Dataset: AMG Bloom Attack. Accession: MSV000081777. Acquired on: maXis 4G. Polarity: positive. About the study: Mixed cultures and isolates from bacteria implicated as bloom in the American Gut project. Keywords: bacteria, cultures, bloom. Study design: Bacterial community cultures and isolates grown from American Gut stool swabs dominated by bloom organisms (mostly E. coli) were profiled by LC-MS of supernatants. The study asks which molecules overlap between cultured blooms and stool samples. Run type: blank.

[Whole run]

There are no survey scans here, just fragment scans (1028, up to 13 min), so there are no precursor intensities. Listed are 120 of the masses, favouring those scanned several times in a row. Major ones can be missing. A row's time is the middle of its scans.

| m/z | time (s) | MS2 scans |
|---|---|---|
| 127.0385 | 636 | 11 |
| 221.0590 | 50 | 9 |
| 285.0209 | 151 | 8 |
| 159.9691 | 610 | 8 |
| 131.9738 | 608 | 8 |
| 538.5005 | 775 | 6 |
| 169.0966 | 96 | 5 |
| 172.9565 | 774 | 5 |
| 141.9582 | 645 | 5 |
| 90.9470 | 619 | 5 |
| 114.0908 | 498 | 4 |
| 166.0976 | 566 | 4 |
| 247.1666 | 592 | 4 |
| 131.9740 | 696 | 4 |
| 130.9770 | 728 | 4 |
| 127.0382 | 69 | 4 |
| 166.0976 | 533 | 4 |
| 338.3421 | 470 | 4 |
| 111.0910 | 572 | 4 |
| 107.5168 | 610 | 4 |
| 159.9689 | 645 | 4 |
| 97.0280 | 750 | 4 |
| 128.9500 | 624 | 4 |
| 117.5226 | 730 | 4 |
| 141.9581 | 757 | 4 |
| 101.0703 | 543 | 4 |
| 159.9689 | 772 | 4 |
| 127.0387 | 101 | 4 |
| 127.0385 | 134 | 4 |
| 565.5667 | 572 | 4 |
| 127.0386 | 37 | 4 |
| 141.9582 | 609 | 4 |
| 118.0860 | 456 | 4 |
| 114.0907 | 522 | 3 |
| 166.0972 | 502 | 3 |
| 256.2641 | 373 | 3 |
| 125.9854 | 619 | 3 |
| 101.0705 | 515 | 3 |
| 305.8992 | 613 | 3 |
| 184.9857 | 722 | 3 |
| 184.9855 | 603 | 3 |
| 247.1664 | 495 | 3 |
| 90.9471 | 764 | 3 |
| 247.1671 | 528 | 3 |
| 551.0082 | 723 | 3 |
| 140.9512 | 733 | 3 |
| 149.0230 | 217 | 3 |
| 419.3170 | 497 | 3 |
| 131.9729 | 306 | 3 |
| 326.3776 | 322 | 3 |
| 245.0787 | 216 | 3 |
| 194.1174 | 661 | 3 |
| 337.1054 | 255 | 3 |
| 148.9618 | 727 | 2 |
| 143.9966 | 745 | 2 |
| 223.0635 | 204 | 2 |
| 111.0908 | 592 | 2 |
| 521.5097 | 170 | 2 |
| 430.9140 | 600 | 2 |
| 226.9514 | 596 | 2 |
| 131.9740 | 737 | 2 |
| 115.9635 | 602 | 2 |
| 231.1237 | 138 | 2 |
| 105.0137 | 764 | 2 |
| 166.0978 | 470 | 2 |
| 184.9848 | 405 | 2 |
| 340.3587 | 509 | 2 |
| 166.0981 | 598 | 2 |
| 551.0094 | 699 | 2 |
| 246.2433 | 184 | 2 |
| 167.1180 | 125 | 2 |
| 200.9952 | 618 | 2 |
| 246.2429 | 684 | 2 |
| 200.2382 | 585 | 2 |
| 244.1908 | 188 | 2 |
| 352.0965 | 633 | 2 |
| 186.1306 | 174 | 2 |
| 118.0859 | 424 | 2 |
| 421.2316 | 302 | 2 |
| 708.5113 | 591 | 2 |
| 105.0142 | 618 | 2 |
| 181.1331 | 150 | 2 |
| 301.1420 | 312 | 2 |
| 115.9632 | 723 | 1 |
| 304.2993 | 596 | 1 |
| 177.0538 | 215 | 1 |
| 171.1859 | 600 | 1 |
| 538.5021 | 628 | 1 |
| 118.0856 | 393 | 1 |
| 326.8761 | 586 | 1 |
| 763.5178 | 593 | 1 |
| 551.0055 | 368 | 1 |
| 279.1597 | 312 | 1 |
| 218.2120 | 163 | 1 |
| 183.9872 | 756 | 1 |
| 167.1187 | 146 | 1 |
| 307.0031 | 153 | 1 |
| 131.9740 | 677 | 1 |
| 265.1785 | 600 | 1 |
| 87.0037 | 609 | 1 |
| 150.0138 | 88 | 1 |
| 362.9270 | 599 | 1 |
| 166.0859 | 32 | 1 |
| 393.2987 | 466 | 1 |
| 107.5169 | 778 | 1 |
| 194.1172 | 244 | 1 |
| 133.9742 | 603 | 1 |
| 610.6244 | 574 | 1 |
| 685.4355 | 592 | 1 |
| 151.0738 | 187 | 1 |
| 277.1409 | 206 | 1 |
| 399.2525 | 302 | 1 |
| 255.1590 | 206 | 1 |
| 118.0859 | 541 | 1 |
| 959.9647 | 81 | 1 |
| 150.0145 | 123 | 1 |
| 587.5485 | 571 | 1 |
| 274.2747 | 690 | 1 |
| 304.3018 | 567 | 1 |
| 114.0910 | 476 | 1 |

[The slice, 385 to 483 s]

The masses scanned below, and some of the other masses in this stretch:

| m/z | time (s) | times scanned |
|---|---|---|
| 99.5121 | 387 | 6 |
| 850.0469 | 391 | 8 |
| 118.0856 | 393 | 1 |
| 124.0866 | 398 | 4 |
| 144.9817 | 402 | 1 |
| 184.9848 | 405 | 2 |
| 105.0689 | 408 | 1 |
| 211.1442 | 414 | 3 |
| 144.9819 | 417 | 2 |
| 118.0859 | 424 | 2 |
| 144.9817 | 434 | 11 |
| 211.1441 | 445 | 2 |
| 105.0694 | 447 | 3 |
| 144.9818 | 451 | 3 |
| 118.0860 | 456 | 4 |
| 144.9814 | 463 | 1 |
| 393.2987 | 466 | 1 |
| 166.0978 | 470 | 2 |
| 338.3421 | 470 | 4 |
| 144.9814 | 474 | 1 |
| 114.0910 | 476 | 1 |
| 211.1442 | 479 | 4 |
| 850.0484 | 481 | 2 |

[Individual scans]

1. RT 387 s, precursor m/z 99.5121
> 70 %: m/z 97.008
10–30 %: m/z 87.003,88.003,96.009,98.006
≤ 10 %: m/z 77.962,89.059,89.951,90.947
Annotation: No confident match or formula.

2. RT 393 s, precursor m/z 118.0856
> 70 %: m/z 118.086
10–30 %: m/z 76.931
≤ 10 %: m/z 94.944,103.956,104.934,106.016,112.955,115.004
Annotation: Composition C5H12NO2+; not identified further. A better scan would help confirm this.

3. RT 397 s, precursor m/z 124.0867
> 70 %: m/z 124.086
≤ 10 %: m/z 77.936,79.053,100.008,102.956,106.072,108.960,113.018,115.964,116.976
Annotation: Best ion formula, uncertain: C6H10N3+.

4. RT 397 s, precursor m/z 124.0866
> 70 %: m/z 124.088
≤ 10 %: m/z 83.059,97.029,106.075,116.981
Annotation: Best ion formula, uncertain: C6H10N3+.

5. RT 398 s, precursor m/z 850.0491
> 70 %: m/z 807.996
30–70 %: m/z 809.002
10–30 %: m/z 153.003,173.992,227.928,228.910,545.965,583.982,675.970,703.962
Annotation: Losses from the precursor: C3H6 to 807.996.

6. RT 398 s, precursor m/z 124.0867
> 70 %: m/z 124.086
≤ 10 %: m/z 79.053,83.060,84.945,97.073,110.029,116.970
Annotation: Best ion formula, uncertain: C6H10N3+.

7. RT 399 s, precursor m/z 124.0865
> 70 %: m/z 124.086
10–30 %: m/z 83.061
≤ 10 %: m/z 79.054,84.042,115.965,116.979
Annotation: Best ion formula, uncertain: C6H10N3+.

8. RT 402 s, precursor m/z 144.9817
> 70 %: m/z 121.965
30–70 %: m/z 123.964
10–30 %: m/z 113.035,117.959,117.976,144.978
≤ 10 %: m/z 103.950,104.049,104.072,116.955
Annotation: Likely inorganic or metal-containing ion. Estimated probability 0.80.

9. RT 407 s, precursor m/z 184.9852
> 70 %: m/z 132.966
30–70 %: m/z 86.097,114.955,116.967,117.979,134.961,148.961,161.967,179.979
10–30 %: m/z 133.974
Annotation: Not annotated.

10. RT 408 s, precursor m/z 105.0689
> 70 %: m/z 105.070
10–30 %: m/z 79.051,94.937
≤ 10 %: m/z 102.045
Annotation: Composition C8H9+; not identified further. A better scan would help confirm this.

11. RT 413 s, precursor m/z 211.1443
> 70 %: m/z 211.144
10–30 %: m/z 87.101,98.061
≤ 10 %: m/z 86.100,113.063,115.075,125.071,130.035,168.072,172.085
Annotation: Composition C11H19N2O2+; not identified further. A better scan would help confirm this.

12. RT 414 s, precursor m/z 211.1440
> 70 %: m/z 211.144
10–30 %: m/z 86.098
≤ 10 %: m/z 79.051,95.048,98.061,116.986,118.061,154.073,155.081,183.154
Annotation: Losses from the precursor: C4H8 to 155.081. C11H19N2O2+; most likely C11H18N2O2 as [M+H]+. No structure assigned. Estimated probability 0.81.
Structure candidates for C11H18N2O2 [M+H]+, most likely first:
- Cyclo(proline-leucine), CC(C)CC1NC(=O)C2CCCN2C1=O, p=0.15
- CCCCC1NC(=O)C2CCCN2C1=O, p=0.05
- none of these, p=0.80

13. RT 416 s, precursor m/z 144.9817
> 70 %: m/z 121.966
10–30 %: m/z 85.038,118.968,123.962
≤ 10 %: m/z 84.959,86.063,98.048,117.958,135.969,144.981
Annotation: Likely inorganic or metal-containing ion. Estimated probability 0.80.

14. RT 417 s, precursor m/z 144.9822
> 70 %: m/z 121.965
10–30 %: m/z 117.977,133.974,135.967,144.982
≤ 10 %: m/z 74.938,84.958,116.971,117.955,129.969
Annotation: Likely inorganic or metal-containing ion. Estimated probability 0.80.

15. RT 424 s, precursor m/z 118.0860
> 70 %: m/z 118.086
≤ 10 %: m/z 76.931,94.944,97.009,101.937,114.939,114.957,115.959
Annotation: Best ion formula, uncertain: C5H12NO2+.

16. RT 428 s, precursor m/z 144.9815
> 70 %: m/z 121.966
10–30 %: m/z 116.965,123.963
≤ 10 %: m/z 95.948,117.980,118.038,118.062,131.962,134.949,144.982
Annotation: Likely inorganic or metal-containing ion. Estimated probability 0.80.

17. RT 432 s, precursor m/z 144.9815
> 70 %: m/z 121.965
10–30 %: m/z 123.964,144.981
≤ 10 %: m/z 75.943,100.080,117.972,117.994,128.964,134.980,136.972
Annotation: Best ion formula, uncertain: C5H2N2NaS+. A better scan would help confirm this. Much of the strong signal is not assigned to this ion.

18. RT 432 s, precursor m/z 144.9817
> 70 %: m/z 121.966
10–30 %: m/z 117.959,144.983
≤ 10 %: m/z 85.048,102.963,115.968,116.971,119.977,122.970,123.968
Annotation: Best ion formula, uncertain: C5H2N2NaS+. A better scan would help confirm this. Much of the strong signal is not assigned to this ion.

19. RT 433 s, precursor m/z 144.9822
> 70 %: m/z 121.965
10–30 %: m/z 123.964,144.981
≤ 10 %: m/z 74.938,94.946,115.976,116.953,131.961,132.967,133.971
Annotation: Likely inorganic or metal-containing ion. Estimated probability 0.80.

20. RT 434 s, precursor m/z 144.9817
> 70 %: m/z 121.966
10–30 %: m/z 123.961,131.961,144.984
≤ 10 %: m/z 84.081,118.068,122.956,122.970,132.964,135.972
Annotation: Likely inorganic or metal-containing ion. Estimated probability 0.80.

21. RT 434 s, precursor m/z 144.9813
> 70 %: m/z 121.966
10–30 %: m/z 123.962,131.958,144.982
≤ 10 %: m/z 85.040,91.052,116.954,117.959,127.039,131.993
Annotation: Best ion formula, uncertain: C2H7ClO3P+. A better scan would help confirm this. Much of the strong signal is not assigned to this ion.

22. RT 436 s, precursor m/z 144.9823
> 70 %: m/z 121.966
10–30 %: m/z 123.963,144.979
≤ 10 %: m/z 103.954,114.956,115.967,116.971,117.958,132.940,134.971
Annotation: Likely inorganic or metal-containing ion. Estimated probability 0.80.

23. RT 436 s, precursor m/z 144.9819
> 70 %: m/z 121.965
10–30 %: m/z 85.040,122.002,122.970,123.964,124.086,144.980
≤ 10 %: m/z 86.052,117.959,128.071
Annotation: Best ion formula, uncertain: C5H2N2NaS+. A better scan would help confirm this. Much of the strong signal is not assigned to this ion.

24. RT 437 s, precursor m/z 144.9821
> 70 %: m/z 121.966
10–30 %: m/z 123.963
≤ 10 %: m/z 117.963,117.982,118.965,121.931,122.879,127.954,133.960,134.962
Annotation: Likely inorganic or metal-containing ion. Estimated probability 0.80.

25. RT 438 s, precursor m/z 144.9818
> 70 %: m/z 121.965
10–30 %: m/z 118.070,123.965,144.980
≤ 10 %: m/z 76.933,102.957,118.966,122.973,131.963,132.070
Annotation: Likely inorganic or metal-containing ion. Estimated probability 0.80.

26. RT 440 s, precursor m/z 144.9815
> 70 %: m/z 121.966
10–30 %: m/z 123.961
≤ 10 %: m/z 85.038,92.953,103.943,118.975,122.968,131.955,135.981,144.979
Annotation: Likely inorganic or metal-containing ion. Estimated probability 0.80.

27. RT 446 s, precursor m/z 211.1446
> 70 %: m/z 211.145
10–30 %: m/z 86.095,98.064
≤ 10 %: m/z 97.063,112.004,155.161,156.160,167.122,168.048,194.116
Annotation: Composition C11H19N2O2+; not identified further. A better scan would help confirm this.

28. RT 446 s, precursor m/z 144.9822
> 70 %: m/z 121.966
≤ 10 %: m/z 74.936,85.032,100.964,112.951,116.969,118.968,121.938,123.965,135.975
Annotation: Likely inorganic or metal-containing ion. Estimated probability 0.80.

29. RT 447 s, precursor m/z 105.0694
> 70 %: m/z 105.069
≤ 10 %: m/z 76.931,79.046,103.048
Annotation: Composition C8H9+; not identified further. A better scan would help confirm this.

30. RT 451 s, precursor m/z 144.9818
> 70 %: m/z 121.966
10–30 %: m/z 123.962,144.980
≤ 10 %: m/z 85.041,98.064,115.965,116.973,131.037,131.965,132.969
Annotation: Likely inorganic or metal-containing ion. Estimated probability 0.80.

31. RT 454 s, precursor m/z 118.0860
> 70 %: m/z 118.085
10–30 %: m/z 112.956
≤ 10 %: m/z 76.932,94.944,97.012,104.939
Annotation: Best ion formula, uncertain: C5H12NO2+. A better scan would help confirm this.

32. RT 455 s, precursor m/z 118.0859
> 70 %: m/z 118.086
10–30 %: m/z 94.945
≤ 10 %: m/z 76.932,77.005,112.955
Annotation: Composition C5H12NO2+; not identified further. A better scan would help confirm this.

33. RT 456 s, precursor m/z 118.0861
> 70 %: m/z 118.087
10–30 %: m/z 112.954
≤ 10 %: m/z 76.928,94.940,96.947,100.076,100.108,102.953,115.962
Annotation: Losses from the precursor: H2O to 100.076. Best ion formula, uncertain: C5H12NO2+.

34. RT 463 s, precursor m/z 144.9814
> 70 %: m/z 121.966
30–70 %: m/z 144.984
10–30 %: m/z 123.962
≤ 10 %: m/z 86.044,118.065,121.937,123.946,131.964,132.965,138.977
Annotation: Likely inorganic or metal-containing ion. Estimated probability 0.80.

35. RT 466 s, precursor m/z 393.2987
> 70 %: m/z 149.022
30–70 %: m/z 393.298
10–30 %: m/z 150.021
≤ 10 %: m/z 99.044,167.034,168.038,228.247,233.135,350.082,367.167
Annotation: C22H42NaO4+; most likely C22H42O4 as [M+Na]+. No structure assigned.

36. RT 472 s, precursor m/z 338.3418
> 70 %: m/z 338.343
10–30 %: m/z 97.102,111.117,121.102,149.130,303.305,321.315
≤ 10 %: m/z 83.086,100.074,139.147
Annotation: Losses from the precursor: NH3 to 321.315, H2O + NH3 to 303.305. Assigned product ions: 321.315 C22H41O+, 303.305 C22H39+, 111.117 C8H15+. A weak lead: FA 22:1 amide, C22H43NO, [M+H]+. Estimated probability 0.55.

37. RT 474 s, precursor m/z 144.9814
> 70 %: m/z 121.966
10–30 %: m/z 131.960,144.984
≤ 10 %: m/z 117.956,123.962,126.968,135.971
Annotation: Likely inorganic or metal-containing ion. Estimated probability 0.80.

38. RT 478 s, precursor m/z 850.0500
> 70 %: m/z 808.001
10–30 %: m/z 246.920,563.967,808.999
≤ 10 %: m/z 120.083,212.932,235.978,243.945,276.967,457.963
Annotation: Losses from the precursor: C3H6 to 808.001.

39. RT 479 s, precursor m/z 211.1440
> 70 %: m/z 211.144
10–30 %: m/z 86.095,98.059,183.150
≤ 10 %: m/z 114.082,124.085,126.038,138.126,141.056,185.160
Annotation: Best ion formula, uncertain: C11H19N2O2+. Estimated probability 0.89.
Structure candidates for C11H18N2O2 [M+H]+, most likely first:
- Cyclo(proline-leucine), CC(C)CC1NC(=O)C2CCCN2C1=O, p=0.07
- CCCCC1NC(=O)C2CCCN2C1=O, p=0.05
- none of these, p=0.88

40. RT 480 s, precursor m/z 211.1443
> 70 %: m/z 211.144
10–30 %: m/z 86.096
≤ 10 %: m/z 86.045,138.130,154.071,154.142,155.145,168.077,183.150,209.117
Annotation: Losses from the precursor: CO to 183.150. C11H19N2O2+; most likely C11H18N2O2 as [M+H]+. No structure assigned.

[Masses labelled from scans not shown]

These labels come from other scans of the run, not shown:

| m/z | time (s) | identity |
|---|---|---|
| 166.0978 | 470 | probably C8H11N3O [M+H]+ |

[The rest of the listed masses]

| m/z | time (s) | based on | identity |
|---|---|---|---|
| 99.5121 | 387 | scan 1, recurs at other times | unassigned (perhaps background, or a peak's tail) |
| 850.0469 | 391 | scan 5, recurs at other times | unassigned (perhaps background, or a peak's tail) |
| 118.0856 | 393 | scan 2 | probably C5H12NO2+ |
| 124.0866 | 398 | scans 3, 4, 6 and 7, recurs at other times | tentatively C6H10N3+ (perhaps background, or a peak's tail) |
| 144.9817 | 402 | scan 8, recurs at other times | probably an inorganic or metal-containing ion (perhaps background, or a peak's tail) |
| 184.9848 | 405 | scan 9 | unassigned |
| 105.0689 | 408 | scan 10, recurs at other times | probably C8H9+ (perhaps background, or a peak's tail) |
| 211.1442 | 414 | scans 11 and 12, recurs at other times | probably C11H18N2O2 [M+H]+ (perhaps background, or a peak's tail) |
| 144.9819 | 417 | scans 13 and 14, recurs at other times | probably an inorganic or metal-containing ion (perhaps background, or a peak's tail) |
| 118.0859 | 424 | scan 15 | tentatively C5H12NO2+ |
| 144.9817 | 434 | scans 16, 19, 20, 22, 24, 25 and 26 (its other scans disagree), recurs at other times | probably an inorganic or metal-containing ion (perhaps background, or a peak's tail) |
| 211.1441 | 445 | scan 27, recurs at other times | probably C11H19N2O2+ (perhaps background, or a peak's tail) |
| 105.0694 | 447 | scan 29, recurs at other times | probably C8H9+ (perhaps background, or a peak's tail) |
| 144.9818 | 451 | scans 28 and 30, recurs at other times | probably an inorganic or metal-containing ion (perhaps background, or a peak's tail) |
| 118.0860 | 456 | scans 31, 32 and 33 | tentatively C5H12NO2+ |
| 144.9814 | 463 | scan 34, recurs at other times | probably an inorganic or metal-containing ion (perhaps background, or a peak's tail) |
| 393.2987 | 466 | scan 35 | probably C22H42O4 [M+Na]+ |
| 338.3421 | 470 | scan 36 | tentatively FA 22:1 amide, C22H43NO [M+H]+, usually a lab contaminant |
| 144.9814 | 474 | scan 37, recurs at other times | probably an inorganic or metal-containing ion (perhaps background, or a peak's tail) |
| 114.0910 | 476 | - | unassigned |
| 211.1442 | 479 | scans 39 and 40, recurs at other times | probably C11H18N2O2 [M+H]+ (perhaps background, or a peak's tail) |
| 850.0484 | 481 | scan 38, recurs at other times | unassigned (perhaps background, or a peak's tail) |